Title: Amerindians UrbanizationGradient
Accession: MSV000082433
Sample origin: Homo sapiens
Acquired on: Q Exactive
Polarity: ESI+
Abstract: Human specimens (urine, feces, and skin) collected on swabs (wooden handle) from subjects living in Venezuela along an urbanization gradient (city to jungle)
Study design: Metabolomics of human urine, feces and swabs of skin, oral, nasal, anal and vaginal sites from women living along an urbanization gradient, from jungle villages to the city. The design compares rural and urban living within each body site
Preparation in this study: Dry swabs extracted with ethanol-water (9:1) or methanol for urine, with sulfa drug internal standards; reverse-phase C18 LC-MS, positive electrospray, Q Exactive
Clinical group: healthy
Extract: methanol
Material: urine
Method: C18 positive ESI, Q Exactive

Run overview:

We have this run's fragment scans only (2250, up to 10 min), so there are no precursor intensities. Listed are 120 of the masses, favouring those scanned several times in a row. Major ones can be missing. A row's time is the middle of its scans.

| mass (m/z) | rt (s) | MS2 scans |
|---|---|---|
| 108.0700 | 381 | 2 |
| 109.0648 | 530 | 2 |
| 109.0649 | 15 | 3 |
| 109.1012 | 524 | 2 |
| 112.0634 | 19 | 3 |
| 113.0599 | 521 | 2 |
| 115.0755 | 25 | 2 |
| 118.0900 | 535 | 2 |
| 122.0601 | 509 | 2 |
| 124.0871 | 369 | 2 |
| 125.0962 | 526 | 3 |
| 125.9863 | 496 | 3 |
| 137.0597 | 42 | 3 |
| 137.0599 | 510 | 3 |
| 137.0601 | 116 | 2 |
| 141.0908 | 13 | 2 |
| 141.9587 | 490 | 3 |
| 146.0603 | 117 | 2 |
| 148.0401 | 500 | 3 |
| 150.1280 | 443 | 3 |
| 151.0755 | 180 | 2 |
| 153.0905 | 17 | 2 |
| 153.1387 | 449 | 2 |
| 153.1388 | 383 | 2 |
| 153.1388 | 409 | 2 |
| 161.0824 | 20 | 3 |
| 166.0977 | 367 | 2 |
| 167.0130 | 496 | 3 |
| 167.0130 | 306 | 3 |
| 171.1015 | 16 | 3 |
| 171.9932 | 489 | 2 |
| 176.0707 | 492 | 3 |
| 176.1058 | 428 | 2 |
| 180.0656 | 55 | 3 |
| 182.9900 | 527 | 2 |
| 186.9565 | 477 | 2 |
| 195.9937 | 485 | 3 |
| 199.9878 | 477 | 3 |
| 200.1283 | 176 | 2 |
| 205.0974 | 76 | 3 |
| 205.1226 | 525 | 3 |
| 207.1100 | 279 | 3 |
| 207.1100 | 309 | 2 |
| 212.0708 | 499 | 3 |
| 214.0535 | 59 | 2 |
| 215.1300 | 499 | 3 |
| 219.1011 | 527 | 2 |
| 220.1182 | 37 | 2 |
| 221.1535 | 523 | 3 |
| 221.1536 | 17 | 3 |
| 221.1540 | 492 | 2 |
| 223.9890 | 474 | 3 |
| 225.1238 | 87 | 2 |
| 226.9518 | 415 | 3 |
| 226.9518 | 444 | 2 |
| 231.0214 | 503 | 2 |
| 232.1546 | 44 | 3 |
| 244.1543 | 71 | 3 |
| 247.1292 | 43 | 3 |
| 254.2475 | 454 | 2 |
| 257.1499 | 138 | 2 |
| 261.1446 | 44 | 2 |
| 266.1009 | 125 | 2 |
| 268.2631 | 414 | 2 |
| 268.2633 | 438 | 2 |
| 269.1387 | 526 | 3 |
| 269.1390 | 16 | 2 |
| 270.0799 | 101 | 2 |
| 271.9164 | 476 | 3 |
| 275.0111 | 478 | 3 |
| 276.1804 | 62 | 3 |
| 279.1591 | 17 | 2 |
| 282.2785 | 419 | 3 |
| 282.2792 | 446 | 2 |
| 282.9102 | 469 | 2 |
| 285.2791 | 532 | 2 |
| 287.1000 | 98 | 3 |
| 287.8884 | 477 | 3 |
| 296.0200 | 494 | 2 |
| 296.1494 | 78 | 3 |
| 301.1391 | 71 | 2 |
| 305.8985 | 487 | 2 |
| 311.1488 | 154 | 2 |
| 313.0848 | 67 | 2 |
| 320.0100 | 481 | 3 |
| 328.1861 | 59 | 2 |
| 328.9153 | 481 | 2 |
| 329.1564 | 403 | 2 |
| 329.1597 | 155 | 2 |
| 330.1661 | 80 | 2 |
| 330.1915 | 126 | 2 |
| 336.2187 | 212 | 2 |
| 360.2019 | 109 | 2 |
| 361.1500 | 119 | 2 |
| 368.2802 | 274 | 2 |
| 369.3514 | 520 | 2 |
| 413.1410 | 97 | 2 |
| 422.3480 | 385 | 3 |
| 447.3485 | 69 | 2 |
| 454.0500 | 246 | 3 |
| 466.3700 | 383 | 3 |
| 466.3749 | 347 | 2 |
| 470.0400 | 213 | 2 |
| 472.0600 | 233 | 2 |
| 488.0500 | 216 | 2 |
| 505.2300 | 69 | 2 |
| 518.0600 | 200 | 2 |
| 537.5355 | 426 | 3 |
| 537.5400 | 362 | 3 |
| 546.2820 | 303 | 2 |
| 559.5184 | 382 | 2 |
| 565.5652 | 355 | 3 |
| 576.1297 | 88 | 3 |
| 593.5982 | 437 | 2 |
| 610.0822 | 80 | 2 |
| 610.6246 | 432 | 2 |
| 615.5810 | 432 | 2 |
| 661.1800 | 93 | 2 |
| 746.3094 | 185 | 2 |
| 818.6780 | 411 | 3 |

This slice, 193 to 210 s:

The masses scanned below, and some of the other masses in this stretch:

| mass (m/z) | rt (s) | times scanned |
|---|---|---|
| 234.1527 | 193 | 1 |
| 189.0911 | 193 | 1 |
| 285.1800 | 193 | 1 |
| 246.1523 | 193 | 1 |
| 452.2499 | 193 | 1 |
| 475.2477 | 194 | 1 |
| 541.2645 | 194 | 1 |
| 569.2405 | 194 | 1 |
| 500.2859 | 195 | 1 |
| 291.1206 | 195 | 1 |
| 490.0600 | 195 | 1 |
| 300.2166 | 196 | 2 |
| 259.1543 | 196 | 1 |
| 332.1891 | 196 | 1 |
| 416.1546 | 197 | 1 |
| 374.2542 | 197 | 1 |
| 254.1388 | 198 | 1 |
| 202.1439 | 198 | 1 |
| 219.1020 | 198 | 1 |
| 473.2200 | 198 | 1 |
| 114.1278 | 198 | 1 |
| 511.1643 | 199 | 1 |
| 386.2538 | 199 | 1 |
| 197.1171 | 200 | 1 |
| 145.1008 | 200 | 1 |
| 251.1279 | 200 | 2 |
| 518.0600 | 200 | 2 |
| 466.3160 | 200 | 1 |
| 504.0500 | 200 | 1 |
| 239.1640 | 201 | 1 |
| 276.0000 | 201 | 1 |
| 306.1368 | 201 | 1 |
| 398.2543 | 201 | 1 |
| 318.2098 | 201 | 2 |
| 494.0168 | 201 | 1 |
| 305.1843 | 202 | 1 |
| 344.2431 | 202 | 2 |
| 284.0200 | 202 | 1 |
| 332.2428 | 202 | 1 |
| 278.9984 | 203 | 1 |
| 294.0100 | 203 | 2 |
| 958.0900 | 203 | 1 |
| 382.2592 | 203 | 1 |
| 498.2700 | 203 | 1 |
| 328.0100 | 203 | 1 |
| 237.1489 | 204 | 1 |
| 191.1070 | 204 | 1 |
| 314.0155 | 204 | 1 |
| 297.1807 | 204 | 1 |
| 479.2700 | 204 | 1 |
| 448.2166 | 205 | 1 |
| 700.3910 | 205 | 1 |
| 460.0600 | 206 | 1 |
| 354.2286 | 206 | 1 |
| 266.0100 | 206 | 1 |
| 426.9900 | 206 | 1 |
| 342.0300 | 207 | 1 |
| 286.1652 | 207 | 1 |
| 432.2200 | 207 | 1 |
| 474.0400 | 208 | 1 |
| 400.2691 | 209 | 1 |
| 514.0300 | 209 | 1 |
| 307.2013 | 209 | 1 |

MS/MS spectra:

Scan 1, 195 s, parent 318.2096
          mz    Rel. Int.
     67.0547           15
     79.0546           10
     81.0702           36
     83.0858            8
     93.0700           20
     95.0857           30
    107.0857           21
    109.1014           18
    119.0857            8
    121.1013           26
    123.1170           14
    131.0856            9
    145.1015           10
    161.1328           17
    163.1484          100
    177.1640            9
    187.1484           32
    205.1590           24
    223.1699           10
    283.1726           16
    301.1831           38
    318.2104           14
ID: The ion is C16H32NO3S+. (p = 0.91).
Peak assignments:
  m/z 67.0547 C5H7+
  m/z 79.0546 C6H7+
  m/z 81.0702 C6H9+
  m/z 83.0858 C6H11+
  m/z 93.0700 C7H9+
  m/z 95.0857 C7H11+
  m/z 107.0857 C8H11+
  m/z 109.1014 C8H13+
  m/z 119.0857 C9H11+
  m/z 121.1013 C9H13+
  m/z 123.1170 C9H15+ (loss of C7H17NO3S)
  m/z 131.0856 C10H11+
  m/z 145.1015 C11H13+
  m/z 161.1328 C12H17+
  m/z 163.1484 C12H19+
  m/z 177.1640 C13H21+
  m/z 187.1484 C14H19+
  m/z 205.1590 C14H21O+
  m/z 223.1699 C14H23O2+
  m/z 283.1726 C16H27O2S+ (loss of H2O + NH3)
  m/z 301.1831 C16H29O3S+ (loss of NH3)
  m/z 318.2104 C16H32NO3S+ (precursor)

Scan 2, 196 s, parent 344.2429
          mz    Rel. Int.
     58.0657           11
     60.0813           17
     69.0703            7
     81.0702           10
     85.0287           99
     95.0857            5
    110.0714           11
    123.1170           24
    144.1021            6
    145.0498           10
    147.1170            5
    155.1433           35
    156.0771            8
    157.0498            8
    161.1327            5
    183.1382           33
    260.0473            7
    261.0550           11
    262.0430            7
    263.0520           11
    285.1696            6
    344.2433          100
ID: Fragments are those of a acylcarnitine. Mass fits CAR 11:1;O, C18H33NO5, as [M+H]+.
Peak assignments:
  m/z 58.0657 C3H8N+
  m/z 60.0813 C3H10N+
  m/z 69.0703 C5H9+
  m/z 81.0702 C6H9+
  m/z 85.0287 C4H5O2+
  m/z 95.0857 C7H11+
  m/z 123.1170 C9H15+
  m/z 144.1021 C7H14NO2+
  m/z 145.0498 C6H9O4+ (loss of C12H25NO)
  m/z 147.1170 C11H15+
  m/z 155.1433 C10H19O+ (loss of C8H15NO4)
  m/z 157.0498 C7H9O4+ (loss of C11H25NO)
  m/z 161.1327 C12H17+
  m/z 183.1382 C11H19O2+ (loss of C7H15NO3)
  m/z 285.1696 C15H25O5+ (loss of C3H9N)
  m/z 344.2433 C18H34NO5+ (precursor)

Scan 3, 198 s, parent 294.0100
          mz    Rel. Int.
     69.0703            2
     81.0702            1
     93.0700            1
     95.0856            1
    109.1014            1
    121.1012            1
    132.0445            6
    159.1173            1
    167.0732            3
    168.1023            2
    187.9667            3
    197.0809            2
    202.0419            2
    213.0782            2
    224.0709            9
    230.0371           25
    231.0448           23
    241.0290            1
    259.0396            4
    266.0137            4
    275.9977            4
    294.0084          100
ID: Best ion formula, uncertain: C14H10Cl2NO2+. (p = 0.80).
Possible structures for C14H11Cl2NO3 [M+H-H2O]+ (probability):
  4`-Hydroxy Diclofenac, O=C(O)Cc1ccccc1Nc1c(Cl)cc(O)cc1Cl 18%
  3'-hydroxydiclofenac, O=C(O)Cc1ccccc1Nc1c(Cl)ccc(O)c1Cl 6%
  5-Hydroxy Diclofenac, O=C(O)Cc1cc(O)ccc1Nc1c(Cl)cccc1Cl 5%
  not listed 71%
Peak assignments:
  m/z 132.0445 C8H6NO+ (loss of C6H4Cl2O)
  m/z 167.0732 C12H9N+•
  m/z 187.9667 C7H4Cl2NO+ (loss of C7H6O)
  m/z 202.0419 C12H9ClN+ (loss of C2HClO2)
  m/z 224.0709 C14H10NO2+ (loss of Cl2)
  m/z 230.0371 C13H9ClNO+ (loss of CHClO)
  m/z 231.0448 C13H10ClNO+•
  m/z 259.0396 C14H10ClNO2+•
  m/z 266.0137 C13H10Cl2NO+ (loss of CO)
  m/z 275.9977 C14H8Cl2NO+ (loss of H2O)
  m/z 294.0084 C14H10Cl2NO2+ (precursor)

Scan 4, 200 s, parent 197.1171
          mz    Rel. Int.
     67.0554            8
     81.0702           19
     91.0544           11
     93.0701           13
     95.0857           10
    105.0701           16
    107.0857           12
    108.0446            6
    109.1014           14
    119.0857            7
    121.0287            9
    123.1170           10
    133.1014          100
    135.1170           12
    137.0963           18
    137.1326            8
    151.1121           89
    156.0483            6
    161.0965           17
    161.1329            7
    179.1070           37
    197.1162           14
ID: Likely formula C11H16O3 ([M+H]+, ion C11H17O3+). (p = 0.75).
Peak assignments:
  m/z 81.0702 C6H9+ (loss of C5H8O3)
  m/z 91.0544 C7H7+ (loss of C4H10O3)
  m/z 93.0701 C7H9+ (loss of C4H8O3)
  m/z 95.0857 C7H11+ (loss of C4H6O3)
  m/z 105.0701 C8H9+ (loss of C3H8O3)
  m/z 107.0857 C8H11+ (loss of C3H6O3)
  m/z 109.1014 C8H13+ (loss of C3H4O3)
  m/z 119.0857 C9H11+ (loss of C2H6O3)
  m/z 123.1170 C9H15+ (loss of C2H2O3)
  m/z 133.1014 C10H13+ (loss of CH2O2 + H2O)
  m/z 135.1170 C10H15+ (loss of CH2O3)
  m/z 137.0963 C9H13O+ (loss of C2H4O2)
  m/z 151.1121 C10H15O+ (loss of CH2O2)
  m/z 161.0965 C11H13O+ (loss of 2 H2O)
  m/z 179.1070 C11H15O2+ (loss of H2O)
  m/z 197.1162 C11H17O3+ (precursor)

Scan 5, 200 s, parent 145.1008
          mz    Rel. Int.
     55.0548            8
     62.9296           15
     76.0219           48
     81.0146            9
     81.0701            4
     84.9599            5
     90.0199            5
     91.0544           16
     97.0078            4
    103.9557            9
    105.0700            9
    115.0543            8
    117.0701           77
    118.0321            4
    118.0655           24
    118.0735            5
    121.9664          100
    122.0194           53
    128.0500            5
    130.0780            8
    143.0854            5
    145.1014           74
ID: Best ion formula, uncertain: C11H13+. Possibly formed in the source. Much of the strong signal is not assigned to this ion.

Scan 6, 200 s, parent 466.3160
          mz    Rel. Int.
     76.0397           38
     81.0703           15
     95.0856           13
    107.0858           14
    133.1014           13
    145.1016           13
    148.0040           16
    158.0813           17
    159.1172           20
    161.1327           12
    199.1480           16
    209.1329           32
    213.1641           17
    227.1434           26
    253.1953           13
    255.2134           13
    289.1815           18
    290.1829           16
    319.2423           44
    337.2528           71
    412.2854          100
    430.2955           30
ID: Level 3: C26H43NO6 | [M+H]+ | glycocholic acid or isomer | CC(CCC(=O)NCC(=O)O)C1CCC2C3C(O)CC4CC(O)CCC4(C)C3CC(O)C12C.
Peak assignments:
  m/z 76.0397 C2H6NO2+
  m/z 81.0703 C6H9+
  m/z 95.0856 C7H11+
  m/z 107.0858 C8H11+
  m/z 133.1014 C10H13+
  m/z 145.1016 C11H13+
  m/z 158.0813 C7H12NO3+
  m/z 159.1172 C12H15+
  m/z 161.1327 C12H17+
  m/z 199.1480 C15H19+
  m/z 209.1329 C16H17+
  m/z 213.1641 C16H21+
  m/z 227.1434 C16H19O+
  m/z 319.2423 C24H31+
  m/z 337.2528 C24H33O+
  m/z 412.2854 C26H38NO3+ (loss of 3 H2O)
  m/z 430.2955 C26H40NO4+ (loss of 2 H2O)

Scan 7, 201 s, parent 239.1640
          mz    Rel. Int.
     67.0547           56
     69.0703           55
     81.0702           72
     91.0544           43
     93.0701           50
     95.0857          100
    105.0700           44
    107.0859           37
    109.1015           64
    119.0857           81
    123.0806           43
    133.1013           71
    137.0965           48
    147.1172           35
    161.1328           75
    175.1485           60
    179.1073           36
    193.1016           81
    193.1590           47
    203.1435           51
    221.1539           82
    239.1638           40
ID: The ion is C14H23O3+. (p = 1.00).
Peak assignments:
  m/z 67.0547 C5H7+ (loss of C9H16O3)
  m/z 69.0703 C5H9+ (loss of C9H14O3)
  m/z 81.0702 C6H9+ (loss of C8H14O3)
  m/z 91.0544 C7H7+ (loss of C7H16O3)
  m/z 93.0701 C7H9+ (loss of C7H14O3)
  m/z 95.0857 C7H11+ (loss of C7H12O3)
  m/z 105.0700 C8H9+ (loss of C6H14O3)
  m/z 107.0859 C8H11+ (loss of C6H12O3)
  m/z 109.1015 C8H13+ (loss of C6H10O3)
  m/z 119.0857 C9H11+ (loss of C5H12O3)
  m/z 123.0806 C8H11O+ (loss of C6H12O2)
  m/z 133.1013 C10H13+ (loss of C4H10O3)
  m/z 137.0965 C9H13O+ (loss of C5H10O2)
  m/z 147.1172 C11H15+ (loss of C3H8O3)
  m/z 161.1328 C12H17+ (loss of C2H6O3)
  m/z 175.1485 C13H19+ (loss of CH2O2 + H2O)
  m/z 179.1073 C11H15O2+ (loss of C3H8O)
  m/z 193.1590 C13H21O+ (loss of CH2O2)
  m/z 203.1435 C14H19O+ (loss of 2 H2O)
  m/z 221.1539 C14H21O2+ (loss of H2O)
  m/z 239.1638 C14H23O3+ (precursor)

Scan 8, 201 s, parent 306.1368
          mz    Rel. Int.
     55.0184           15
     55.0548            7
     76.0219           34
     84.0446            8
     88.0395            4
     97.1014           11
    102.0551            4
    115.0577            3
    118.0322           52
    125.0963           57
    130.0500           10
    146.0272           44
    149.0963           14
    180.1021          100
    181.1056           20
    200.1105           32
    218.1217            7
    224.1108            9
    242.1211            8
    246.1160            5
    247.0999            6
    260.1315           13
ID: Likely formula C13H23NO5S ([M+H]+, ion C13H24NO5S+). (p = 0.96). Likely class: Carboxylic acids and derivatives.
Peak assignments:
  m/z 55.0184 C3H3O+
  m/z 55.0548 C4H7+
  m/z 76.0219 C2H6NS+
  m/z 84.0446 C4H6NO+
  m/z 97.1014 C7H13+
  m/z 118.0322 C4H8NOS+ (loss of C9H16O4)
  m/z 125.0963 C8H13O+ (loss of C5H11NO4S)
  m/z 130.0500 C5H8NO3+ (loss of C8H16O2S)
  m/z 146.0272 C5H8NO2S+ (loss of C8H16O3)
  m/z 149.0963 C10H13O+
  m/z 180.1021 C10H14NO2+
  m/z 200.1105 C10H18NOS+ (loss of C3H6O4)
  m/z 218.1217 C10H20NO2S+ (loss of C3H4O3)
  m/z 224.1108 C12H18NOS+
  m/z 242.1211 C12H20NO2S+ (loss of CH2O2 + H2O)
  m/z 246.1160 C11H20NO3S+ (loss of C2H4O2)
  m/z 247.0999 C11H19O4S+ (loss of C2H5NO)
  m/z 260.1315 C12H22NO3S+ (loss of CH2O2)

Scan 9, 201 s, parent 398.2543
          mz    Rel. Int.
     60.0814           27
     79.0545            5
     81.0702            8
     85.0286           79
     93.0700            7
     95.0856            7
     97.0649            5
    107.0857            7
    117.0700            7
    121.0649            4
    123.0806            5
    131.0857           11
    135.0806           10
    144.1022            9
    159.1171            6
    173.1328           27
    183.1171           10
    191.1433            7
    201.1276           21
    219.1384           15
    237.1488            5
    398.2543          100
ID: Fragments are those of a acylcarnitine. Mass fits CAR 14:3;O2, C21H35NO6, as [M+H]+.
Peak assignments:
  m/z 60.0814 C3H10N+
  m/z 79.0545 C6H7+
  m/z 81.0702 C6H9+
  m/z 85.0286 C4H5O2+
  m/z 93.0700 C7H9+
  m/z 95.0856 C7H11+
  m/z 97.0649 C6H9O+
  m/z 107.0857 C8H11+
  m/z 117.0700 C9H9+
  m/z 121.0649 C8H9O+
  m/z 123.0806 C8H11O+
  m/z 131.0857 C10H11+
  m/z 135.0806 C9H11O+
  m/z 144.1022 C7H14NO2+
  m/z 159.1171 C12H15+
  m/z 173.1328 C13H17+
  m/z 183.1171 C14H15+
  m/z 191.1433 C13H19O+
  m/z 201.1276 C14H17O+
  m/z 219.1384 C14H19O2+ (loss of C7H17NO4)
  m/z 237.1488 C14H21O3+ (loss of C7H15NO3)
  m/z 398.2543 C21H36NO6+ (precursor)

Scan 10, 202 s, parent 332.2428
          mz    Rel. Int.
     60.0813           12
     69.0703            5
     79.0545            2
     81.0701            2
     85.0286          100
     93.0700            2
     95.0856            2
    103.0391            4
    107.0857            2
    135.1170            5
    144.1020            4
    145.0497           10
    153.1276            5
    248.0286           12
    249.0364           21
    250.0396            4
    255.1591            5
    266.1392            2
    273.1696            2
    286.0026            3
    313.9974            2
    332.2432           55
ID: [M+H]+ of CAR 10:0;O, C17H33NO5 (rule-based lipid annotation).
Peak assignments:
  m/z 60.0813 C3H10N+
  m/z 69.0703 C5H9+
  m/z 85.0286 C4H5O2+
  m/z 103.0391 C4H7O3+
  m/z 135.1170 C10H15+
  m/z 145.0497 C6H9O4+ (loss of C11H25NO)
  m/z 153.1276 C10H17O+ (loss of C7H17NO4)
  m/z 255.1591 C14H23O4+
  m/z 332.2432 C17H34NO5+ (precursor)

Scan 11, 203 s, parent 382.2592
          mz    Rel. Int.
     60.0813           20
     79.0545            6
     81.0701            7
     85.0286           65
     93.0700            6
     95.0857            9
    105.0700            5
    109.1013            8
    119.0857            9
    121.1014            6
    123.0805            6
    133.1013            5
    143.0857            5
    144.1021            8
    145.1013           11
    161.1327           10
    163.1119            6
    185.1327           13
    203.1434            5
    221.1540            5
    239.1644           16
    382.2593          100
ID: [M+H]+ of CAR 14:3;O, C21H35NO5 (rule-based lipid annotation).
Peak assignments:
  m/z 60.0813 C3H10N+
  m/z 79.0545 C6H7+
  m/z 81.0701 C6H9+
  m/z 85.0286 C4H5O2+
  m/z 93.0700 C7H9+
  m/z 95.0857 C7H11+
  m/z 105.0700 C8H9+
  m/z 109.1013 C8H13+
  m/z 119.0857 C9H11+
  m/z 121.1014 C9H13+
  m/z 123.0805 C8H11O+
  m/z 133.1013 C10H13+
  m/z 143.0857 C11H11+
  m/z 144.1021 C7H14NO2+
  m/z 145.1013 C11H13+
  m/z 161.1327 C12H17+
  m/z 163.1119 C11H15O+
  m/z 185.1327 C14H17+
  m/z 203.1434 C14H19O+ (loss of C7H17NO4)
  m/z 221.1540 C14H21O2+ (loss of C7H15NO3)
  m/z 239.1644 C14H23O3+ (loss of C7H13NO2)
  m/z 382.2593 C21H36NO5+ (precursor)

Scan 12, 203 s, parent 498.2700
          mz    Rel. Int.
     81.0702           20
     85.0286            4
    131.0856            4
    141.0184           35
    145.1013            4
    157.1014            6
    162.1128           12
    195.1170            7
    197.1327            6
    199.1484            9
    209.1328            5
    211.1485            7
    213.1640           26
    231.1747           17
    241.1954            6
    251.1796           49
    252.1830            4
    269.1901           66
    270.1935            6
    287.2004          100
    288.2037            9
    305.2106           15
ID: Likely formula C25H36O9 ([M+NH4]+, ion C25H40NO9+). (p = 0.93).
Possible structures for C25H36O9 [M+NH4]+ (probability):
  11-Oxo-androsterone glucuronide, CC12CC(=O)C3C(CCC4CC(OC5OC(C(=O)O)C(O)C(O)C5O)CCC43C)C1CCC2=O 10%
  not listed 90%
Peak assignments:
  m/z 81.0702 C6H9+
  m/z 85.0286 C4H5O2+
  m/z 141.0184 C6H5O4+
  m/z 145.1013 C11H13+
  m/z 157.1014 C12H13+
  m/z 162.1128 C7H16NO3+
  m/z 195.1170 C15H15+
  m/z 197.1327 C15H17+
  m/z 199.1484 C15H19+
  m/z 209.1328 C16H17+
  m/z 211.1485 C16H19+
  m/z 213.1640 C16H21+
  m/z 231.1747 C16H23O+
  m/z 241.1954 C18H25+
  m/z 251.1796 C19H23+
  m/z 269.1901 C19H25O+
  m/z 287.2004 C19H27O2+
  m/z 305.2106 C19H29O3+ (loss of C6H11NO6)

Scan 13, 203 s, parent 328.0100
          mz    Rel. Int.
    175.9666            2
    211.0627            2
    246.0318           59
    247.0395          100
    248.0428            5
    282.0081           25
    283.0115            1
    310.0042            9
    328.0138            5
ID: Formula candidates: C16H10NO3S2+ 0.12. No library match.

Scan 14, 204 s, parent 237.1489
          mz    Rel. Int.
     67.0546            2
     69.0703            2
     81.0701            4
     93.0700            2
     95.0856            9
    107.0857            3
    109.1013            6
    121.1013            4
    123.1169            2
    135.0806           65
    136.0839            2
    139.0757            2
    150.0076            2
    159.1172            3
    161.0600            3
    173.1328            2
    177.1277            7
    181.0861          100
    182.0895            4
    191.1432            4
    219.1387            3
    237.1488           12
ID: The ion is C14H21O3+. (p = 1.00).
Peak assignments:
  m/z 95.0856 C7H11+ (loss of C7H10O3)
  m/z 109.1013 C8H13+ (loss of C6H8O3)
  m/z 121.1013 C9H13+ (loss of C5H8O3)
  m/z 135.0806 C9H11O+ (loss of C5H10O2)
  m/z 177.1277 C12H17O+ (loss of C2H4O2)
  m/z 181.0861 C10H13O3+ (loss of C4H8)
  m/z 237.1488 C14H21O3+ (precursor)

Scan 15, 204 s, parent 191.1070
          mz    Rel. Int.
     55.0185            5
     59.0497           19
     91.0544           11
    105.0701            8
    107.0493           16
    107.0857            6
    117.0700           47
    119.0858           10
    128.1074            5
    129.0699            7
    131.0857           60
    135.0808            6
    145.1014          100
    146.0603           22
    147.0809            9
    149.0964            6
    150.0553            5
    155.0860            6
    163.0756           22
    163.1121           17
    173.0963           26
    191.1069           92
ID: The ion is C12H15O2+. (p = 1.00).
Peak assignments:
  m/z 55.0185 C3H3O+ (loss of C9H12O)
  m/z 59.0497 C3H7O+ (loss of C9H8O)
  m/z 91.0544 C7H7+ (loss of C5H8O2)
  m/z 105.0701 C8H9+ (loss of C4H6O2)
  m/z 107.0493 C7H7O+ (loss of C5H8O)
  m/z 107.0857 C8H11+ (loss of C4H4O2)
  m/z 117.0700 C9H9+ (loss of C3H6O2)
  m/z 119.0858 C9H11+ (loss of C3H4O2)
  m/z 129.0699 C10H9+ (loss of C2H6O2)
  m/z 131.0857 C10H11+ (loss of C2H4O2)
  m/z 135.0808 C9H11O+ (loss of C3H4O)
  m/z 145.1014 C11H13+ (loss of CH2O2)
  m/z 147.0809 C10H11O+ (loss of C2H4O)
  m/z 149.0964 C10H13O+ (loss of C2H2O)
  m/z 155.0860 C12H11+ (loss of 2 H2O)
  m/z 163.0756 C10H11O2+ (loss of C2H4)
  m/z 163.1121 C11H15O+ (loss of CO)
  m/z 173.0963 C12H13O+ (loss of H2O)
  m/z 191.1069 C12H15O2+ (precursor)

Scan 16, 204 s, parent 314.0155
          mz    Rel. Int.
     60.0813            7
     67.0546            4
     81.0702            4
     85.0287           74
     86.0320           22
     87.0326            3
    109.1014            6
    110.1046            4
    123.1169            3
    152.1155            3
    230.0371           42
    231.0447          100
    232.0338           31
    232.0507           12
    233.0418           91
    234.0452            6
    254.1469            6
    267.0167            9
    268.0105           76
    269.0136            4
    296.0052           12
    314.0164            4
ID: Best ion formula, uncertain: C14H11Cl2FNO2+. (p = 0.53).
Possible structures for C14H10Cl2FNO2 [M+H]+ (probability):
  2-[2-(2,6-dichloroanilino)-5-fluorophenyl]acetic acid, O=C(O)Cc1cc(F)ccc1Nc1c(Cl)cccc1Cl 8%
  2-[2-(2,6-dichloro-4-fluoroanilino)phenyl]acetic acid, O=C(O)Cc1ccccc1Nc1c(Cl)cc(F)cc1Cl 5%
  not listed 87%
Peak assignments:
  m/z 81.0702 C6H9+
  m/z 85.0287 C4H5O2+
  m/z 231.0447 C13H10ClNO+•
  m/z 232.0338 C13H8ClFN+ (loss of CH3ClO2)
  m/z 233.0418 C13H9ClFN+•
  m/z 268.0105 C13H9Cl2FN+ (loss of CH2O2)
  m/z 296.0052 C14H9Cl2FNO+ (loss of H2O)
  m/z 314.0164 C14H11Cl2FNO2+ (precursor)

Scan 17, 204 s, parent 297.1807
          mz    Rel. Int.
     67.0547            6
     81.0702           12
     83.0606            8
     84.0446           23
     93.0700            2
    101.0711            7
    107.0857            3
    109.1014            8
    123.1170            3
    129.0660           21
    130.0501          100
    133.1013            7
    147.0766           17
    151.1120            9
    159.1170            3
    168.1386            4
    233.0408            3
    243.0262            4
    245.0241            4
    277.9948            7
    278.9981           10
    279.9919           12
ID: Likely formula C15H24N2O4 ([M+H]+, ion C15H25N2O4+). (p = 0.73). Likely class: Carboxylic acids and derivatives.
Peak assignments:
  m/z 67.0547 C5H7+
  m/z 81.0702 C6H9+
  m/z 83.0606 C4H7N2+
  m/z 84.0446 C4H6NO+
  m/z 101.0711 C4H9N2O+ (loss of C11H16O3)
  m/z 109.1014 C8H13+ (loss of C7H12N2O4)
  m/z 129.0660 C5H9N2O2+ (loss of C10H16O2)
  m/z 130.0501 C5H8NO3+ (loss of C10H17NO)
  m/z 133.1013 C10H13+ (loss of C5H12N2O4)
  m/z 147.0766 C5H11N2O3+ (loss of C10H14O)
  m/z 151.1120 C10H15O+ (loss of C5H10N2O3)
  m/z 168.1386 C10H18NO+ (loss of C5H7NO3)

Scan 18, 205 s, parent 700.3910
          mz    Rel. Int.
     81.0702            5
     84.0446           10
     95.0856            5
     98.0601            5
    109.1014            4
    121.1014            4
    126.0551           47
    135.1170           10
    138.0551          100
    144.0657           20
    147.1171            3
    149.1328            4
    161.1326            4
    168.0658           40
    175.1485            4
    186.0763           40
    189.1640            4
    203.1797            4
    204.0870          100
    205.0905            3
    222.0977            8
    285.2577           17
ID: The ion is C35H58NO13+. (p = 0.92). Likely class: Steroids and steroid derivatives.
Peak assignments:
  m/z 81.0702 C6H9+
  m/z 84.0446 C4H6NO+
  m/z 95.0856 C7H11+
  m/z 98.0601 C5H8NO+
  m/z 109.1014 C8H13+
  m/z 126.0551 C6H8NO2+
  m/z 135.1170 C10H15+
  m/z 138.0551 C7H8NO2+
  m/z 144.0657 C6H10NO3+
  m/z 149.1328 C11H17+
  m/z 168.0658 C8H10NO3+
  m/z 175.1485 C13H19+
  m/z 186.0763 C8H12NO4+
  m/z 204.0870 C8H14NO5+
  m/z 222.0977 C8H16NO6+
  m/z 285.2577 C21H33+

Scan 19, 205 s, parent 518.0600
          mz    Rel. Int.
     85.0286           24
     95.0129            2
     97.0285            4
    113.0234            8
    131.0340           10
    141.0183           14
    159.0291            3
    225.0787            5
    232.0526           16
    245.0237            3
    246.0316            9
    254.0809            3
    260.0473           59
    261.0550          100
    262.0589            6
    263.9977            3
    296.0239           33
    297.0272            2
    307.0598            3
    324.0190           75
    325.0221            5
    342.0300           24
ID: Likely formula C21H21Cl2NO10 ([M+H]+, ion C21H22Cl2NO10+). (p = 0.96). Likely class: Organooxygen compounds.
Peak assignments:
  m/z 85.0286 C4H5O2+
  m/z 113.0234 C5H5O3+
  m/z 131.0340 C5H7O4+
  m/z 141.0183 C6H5O4+
  m/z 232.0526 C13H11ClNO+
  m/z 246.0316 C13H9ClNO2+
  m/z 260.0473 C14H11ClNO2+
  m/z 261.0550 C17H9O3+
  m/z 296.0239 C14H12Cl2NO2+
  m/z 324.0190 C15H12Cl2NO3+ (loss of C6H10O7)
  m/z 342.0300 C15H14Cl2NO4+ (loss of C6H8O6)

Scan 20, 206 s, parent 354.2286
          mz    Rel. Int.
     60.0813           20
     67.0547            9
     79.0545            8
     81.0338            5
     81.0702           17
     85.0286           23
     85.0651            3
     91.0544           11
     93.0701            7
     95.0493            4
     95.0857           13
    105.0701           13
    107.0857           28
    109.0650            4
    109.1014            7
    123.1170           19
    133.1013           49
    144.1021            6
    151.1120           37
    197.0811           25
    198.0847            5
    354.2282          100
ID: Lipid: CAR 12:3;O (C19H31NO5, [M+H]+).
Peak assignments:
  m/z 60.0813 C3H10N+
  m/z 67.0547 C5H7+
  m/z 79.0545 C6H7+
  m/z 81.0338 C5H5O+
  m/z 81.0702 C6H9+
  m/z 85.0286 C4H5O2+
  m/z 85.0651 C5H9O+
  m/z 91.0544 C7H7+
  m/z 93.0701 C7H9+
  m/z 95.0493 C6H7O+
  m/z 95.0857 C7H11+
  m/z 105.0701 C8H9+
  m/z 107.0857 C8H11+
  m/z 109.0650 C7H9O+
  m/z 109.1014 C8H13+
  m/z 123.1170 C9H15+
  m/z 133.1013 C10H13+
  m/z 144.1021 C7H14NO2+
  m/z 151.1120 C10H15O+
  m/z 197.0811 C10H13O4+ (loss of C9H19NO)
  m/z 354.2282 C19H32NO5+ (precursor)

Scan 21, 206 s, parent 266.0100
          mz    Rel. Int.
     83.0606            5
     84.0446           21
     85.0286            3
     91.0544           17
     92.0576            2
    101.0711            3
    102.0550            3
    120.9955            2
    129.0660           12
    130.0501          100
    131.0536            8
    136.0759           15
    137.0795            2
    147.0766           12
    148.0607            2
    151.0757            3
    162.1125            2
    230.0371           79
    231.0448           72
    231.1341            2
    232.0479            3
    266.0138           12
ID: Low-mass fragments fit 91.0544 C7H7+. Possible markers: 91.0544 (benzyl or tropylium). No formula scored well. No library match.

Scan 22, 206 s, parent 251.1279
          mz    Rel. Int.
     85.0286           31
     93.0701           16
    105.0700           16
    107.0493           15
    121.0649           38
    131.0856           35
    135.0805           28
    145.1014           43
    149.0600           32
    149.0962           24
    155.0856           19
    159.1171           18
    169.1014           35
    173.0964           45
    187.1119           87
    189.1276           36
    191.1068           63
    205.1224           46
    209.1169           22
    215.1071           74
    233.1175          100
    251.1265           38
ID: The ion is C14H19O4+. (p = 1.00).
Peak assignments:
  m/z 85.0286 C4H5O2+ (loss of C10H14O2)
  m/z 93.0701 C7H9+ (loss of C7H10O4)
  m/z 105.0700 C8H9+ (loss of C6H10O4)
  m/z 107.0493 C7H7O+ (loss of C7H12O3)
  m/z 121.0649 C8H9O+ (loss of C6H10O3)
  m/z 131.0856 C10H11+ (loss of C4H8O4)
  m/z 135.0805 C9H11O+ (loss of C5H8O3)
  m/z 145.1014 C11H13+ (loss of C3H6O4)
  m/z 149.0600 C9H9O2+ (loss of C5H10O2)
  m/z 149.0962 C10H13O+ (loss of C4H6O3)
  m/z 155.0856 C12H11+
  m/z 159.1171 C12H15+ (loss of C2H4O4)
  m/z 169.1014 C13H13+
  m/z 173.0964 C12H13O+ (loss of C2H6O3)
  m/z 187.1119 C13H15O+ (loss of CH2O2 + H2O)
  m/z 189.1276 C13H17O+ (loss of CH2O3)
  m/z 191.1068 C12H15O2+ (loss of C2H4O2)
  m/z 205.1224 C13H17O2+ (loss of CH2O2)
  m/z 209.1169 C12H17O3+ (loss of C2H2O)
  m/z 215.1071 C14H15O2+ (loss of 2 H2O)
  m/z 233.1175 C14H17O3+ (loss of H2O)
  m/z 251.1265 C14H19O4+ (precursor)

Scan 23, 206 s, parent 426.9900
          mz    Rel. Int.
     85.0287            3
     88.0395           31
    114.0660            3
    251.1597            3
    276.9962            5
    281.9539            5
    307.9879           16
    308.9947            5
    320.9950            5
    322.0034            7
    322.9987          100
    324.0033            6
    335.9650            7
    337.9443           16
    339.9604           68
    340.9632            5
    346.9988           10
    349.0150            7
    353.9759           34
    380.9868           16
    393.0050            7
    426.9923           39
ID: Formula candidates: C15H11N2O9S2+ 0.83; C17H13Cl2N2O5S+ 0.09. Top candidate: [M+H]+ of C15H10N2O9S2. Assuming C15H11N2O9S2+: assigned product ions: 393.0050 C15H9N2O9S+, 380.9868 C14H9N2O7S2+, 353.9759 C13H8NO7S2+, 322.9987 C12H7N2O7S+, 322.0034 C13H8NO7S+. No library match.

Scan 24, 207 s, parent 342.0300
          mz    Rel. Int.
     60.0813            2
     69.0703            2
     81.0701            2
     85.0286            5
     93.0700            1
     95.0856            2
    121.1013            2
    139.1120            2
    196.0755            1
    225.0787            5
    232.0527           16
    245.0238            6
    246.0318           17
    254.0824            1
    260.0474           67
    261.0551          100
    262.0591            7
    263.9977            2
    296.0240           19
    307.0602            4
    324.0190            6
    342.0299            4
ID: Likely formula C15H13Cl2NO4 ([M+H]+, ion C15H14Cl2NO4+). (p = 0.97).
Possible structures for C15H13Cl2NO4 [M+H]+ (probability):
  3'-hydroxy-4'-methoxydiclofenac, COc1cc(Cl)c(Nc2ccccc2CC(=O)O)c(Cl)c1O 25%
  COc1cc(Cl)c(Nc2ccc(O)cc2CC(=O)O)c(Cl)c1 (in silico) 6%
  COc1ccc(Nc2c(Cl)cc(O)cc2Cl)c(CC(=O)O)c1 (in silico) 5%
  not listed 64%
Peak assignments:
  m/z 85.0286 C4H5O2+
  m/z 232.0527 C13H11ClNO+ (loss of C2H3ClO3)
  m/z 246.0318 C13H9ClNO2+ (loss of C2H5ClO2)
  m/z 260.0474 C14H11ClNO2+ (loss of CH3ClO2)
  m/z 261.0551 C14H12ClNO2+•
  m/z 296.0240 C14H12Cl2NO2+ (loss of CH2O2)
  m/z 324.0190 C15H12Cl2NO3+ (loss of H2O)
  m/z 342.0299 C15H14Cl2NO4+ (precursor)

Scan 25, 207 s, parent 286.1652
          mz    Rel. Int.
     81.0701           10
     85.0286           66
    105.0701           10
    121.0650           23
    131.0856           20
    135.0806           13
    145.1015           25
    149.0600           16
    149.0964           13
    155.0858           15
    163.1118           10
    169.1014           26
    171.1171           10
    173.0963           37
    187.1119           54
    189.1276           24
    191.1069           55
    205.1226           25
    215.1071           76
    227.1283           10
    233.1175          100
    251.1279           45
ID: acylcarnitine; CAR 7:2;O; C14H23NO5; [M+H]+.
Peak assignments:
  m/z 81.0701 C6H9+
  m/z 85.0286 C4H5O2+
  m/z 105.0701 C8H9+ (loss of C6H15NO5)
  m/z 121.0650 C8H9O+ (loss of C6H15NO4)
  m/z 131.0856 C10H11+
  m/z 135.0806 C9H11O+ (loss of C5H13NO4)
  m/z 145.1015 C11H13+
  m/z 149.0600 C9H9O2+
  m/z 149.0964 C10H13O+ (loss of C4H11NO4)
  m/z 155.0858 C12H11+
  m/z 163.1118 C11H15O+ (loss of C3H9NO4)
  m/z 169.1014 C13H13+
  m/z 171.1171 C13H15+
  m/z 173.0963 C12H13O+
  m/z 187.1119 C13H15O+
  m/z 189.1276 C13H17O+
  m/z 191.1069 C12H15O2+
  m/z 205.1226 C13H17O2+
  m/z 215.1071 C14H15O2+
  m/z 227.1283 C12H19O4+ (loss of C2H5NO)
  m/z 233.1175 C14H17O3+ (loss of 2 H2O + NH3)
  m/z 251.1279 C14H19O4+ (loss of H2O + NH3)

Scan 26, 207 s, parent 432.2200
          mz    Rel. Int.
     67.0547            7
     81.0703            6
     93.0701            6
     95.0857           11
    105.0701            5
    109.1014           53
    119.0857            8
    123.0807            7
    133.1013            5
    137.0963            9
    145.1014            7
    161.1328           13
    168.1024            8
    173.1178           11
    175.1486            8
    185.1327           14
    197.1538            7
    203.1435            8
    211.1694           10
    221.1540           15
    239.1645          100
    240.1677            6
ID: The ion is C20H34NO9+. (p = 0.98).
Peak assignments:
  m/z 67.0547 C5H7+
  m/z 81.0703 C6H9+
  m/z 93.0701 C7H9+
  m/z 95.0857 C7H11+
  m/z 105.0701 C8H9+
  m/z 109.1014 C8H13+
  m/z 119.0857 C9H11+
  m/z 123.0807 C8H11O+
  m/z 133.1013 C10H13+
  m/z 137.0963 C9H13O+
  m/z 145.1014 C11H13+
  m/z 161.1328 C12H17+
  m/z 168.1024 C9H14NO2+
  m/z 173.1178 C9H17O3+
  m/z 175.1486 C13H19+
  m/z 185.1327 C14H17+
  m/z 197.1538 C12H21O2+
  m/z 203.1435 C14H19O+
  m/z 211.1694 C13H23O2+
  m/z 221.1540 C14H21O2+
  m/z 239.1645 C14H23O3+ (loss of C6H11NO6)

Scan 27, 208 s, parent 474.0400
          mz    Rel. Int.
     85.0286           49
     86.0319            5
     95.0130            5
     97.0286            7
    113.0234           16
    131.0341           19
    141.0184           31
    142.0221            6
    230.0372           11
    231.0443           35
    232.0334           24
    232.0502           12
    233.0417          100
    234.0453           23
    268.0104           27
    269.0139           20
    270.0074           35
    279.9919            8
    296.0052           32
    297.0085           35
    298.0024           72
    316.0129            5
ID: Low-mass fragments fit 113.0234 C5H5O3+, 97.0286 C5H5O2+, 95.0130 C5H3O2+, 85.0286 C4H5O2+. No formula scored well. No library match.

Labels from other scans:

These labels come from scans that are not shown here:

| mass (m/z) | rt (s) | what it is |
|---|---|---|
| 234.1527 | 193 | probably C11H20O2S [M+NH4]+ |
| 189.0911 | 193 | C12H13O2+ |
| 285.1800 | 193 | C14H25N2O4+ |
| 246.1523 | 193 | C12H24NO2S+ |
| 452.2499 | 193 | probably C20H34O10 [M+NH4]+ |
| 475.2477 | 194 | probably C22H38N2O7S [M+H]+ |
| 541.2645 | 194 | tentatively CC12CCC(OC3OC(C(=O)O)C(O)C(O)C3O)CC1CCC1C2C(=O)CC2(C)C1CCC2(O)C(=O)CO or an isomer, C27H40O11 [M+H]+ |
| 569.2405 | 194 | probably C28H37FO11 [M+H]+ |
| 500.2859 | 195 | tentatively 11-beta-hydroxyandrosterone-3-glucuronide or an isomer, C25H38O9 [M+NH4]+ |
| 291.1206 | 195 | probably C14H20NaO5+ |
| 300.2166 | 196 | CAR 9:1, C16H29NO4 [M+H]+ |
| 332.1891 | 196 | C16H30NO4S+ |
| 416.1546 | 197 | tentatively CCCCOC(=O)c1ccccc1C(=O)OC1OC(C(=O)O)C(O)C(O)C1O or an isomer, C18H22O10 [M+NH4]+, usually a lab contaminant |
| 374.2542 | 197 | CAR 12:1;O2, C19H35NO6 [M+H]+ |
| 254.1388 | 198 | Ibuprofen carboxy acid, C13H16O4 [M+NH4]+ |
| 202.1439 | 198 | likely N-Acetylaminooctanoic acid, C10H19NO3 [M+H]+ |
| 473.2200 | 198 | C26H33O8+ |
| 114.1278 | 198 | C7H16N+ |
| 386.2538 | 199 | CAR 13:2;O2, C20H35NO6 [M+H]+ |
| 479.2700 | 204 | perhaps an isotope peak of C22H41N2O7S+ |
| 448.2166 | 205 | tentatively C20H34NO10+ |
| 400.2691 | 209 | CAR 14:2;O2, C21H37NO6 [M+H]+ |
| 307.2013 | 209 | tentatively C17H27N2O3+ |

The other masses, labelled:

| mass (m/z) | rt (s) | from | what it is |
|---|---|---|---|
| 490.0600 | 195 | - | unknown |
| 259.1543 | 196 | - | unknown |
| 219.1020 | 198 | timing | probably [M+H-H2O]+ of the molecule that gives 254.1388 (Ibuprofen carboxy acid) |
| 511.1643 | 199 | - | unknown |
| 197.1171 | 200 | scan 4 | probably C11H16O3 [M+H]+ |
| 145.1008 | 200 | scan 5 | tentatively C11H13+ (the spectrum may be mixed) |
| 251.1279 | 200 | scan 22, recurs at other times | C14H19O4+ (perhaps background, or a peak's tail) |
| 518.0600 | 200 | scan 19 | probably C21H21Cl2NO10 [M+H]+ |
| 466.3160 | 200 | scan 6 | tentatively glycocholic acid or an isomer, C26H43NO6 [M+H]+ |
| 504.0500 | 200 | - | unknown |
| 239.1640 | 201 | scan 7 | C14H23O3+ |
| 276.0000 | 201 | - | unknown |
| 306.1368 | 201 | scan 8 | probably C13H23NO5S [M+H]+ |
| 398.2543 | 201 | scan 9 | CAR 14:3;O2, C21H35NO6 [M+H]+ |
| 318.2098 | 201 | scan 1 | C16H32NO3S+ |
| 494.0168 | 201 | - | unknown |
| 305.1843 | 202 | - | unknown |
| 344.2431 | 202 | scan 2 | CAR 11:1;O, C18H33NO5 [M+H]+ |
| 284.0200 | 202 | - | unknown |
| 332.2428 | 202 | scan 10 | CAR 10:0;O, C17H33NO5 [M+H]+ |
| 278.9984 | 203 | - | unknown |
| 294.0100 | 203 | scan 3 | tentatively C14H10Cl2NO2+ |
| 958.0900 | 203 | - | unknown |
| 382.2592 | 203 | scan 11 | CAR 14:3;O, C21H35NO5 [M+H]+ |
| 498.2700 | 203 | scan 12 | probably C25H36O9 [M+NH4]+ |
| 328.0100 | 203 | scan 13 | unknown |
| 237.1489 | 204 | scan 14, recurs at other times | C14H21O3+ (perhaps background, or a peak's tail) |
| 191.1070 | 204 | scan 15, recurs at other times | C12H15O2+ (perhaps background, or a peak's tail) |
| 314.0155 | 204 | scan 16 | tentatively C14H11Cl2FNO2+ |
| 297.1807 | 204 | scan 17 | probably C15H24N2O4 [M+H]+ |
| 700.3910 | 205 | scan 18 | C35H58NO13+ |
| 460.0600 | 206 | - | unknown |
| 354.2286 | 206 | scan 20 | CAR 12:3;O, C19H31NO5 [M+H]+ |
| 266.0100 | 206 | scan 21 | unknown |
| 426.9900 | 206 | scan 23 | unknown |
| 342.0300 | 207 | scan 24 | probably C15H13Cl2NO4 [M+H]+ |
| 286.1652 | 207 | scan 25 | CAR 7:2;O, C14H23NO5 [M+H]+ |
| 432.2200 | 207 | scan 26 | C20H34NO9+ |
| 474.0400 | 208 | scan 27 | unknown |
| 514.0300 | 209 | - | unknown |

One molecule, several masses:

- At 198 s, 2 masses probably come from one molecule, Ibuprofen carboxy acid (C13H16O4): 254.1388 [M+NH4]+ and 219.1020 [M+H-H2O]+.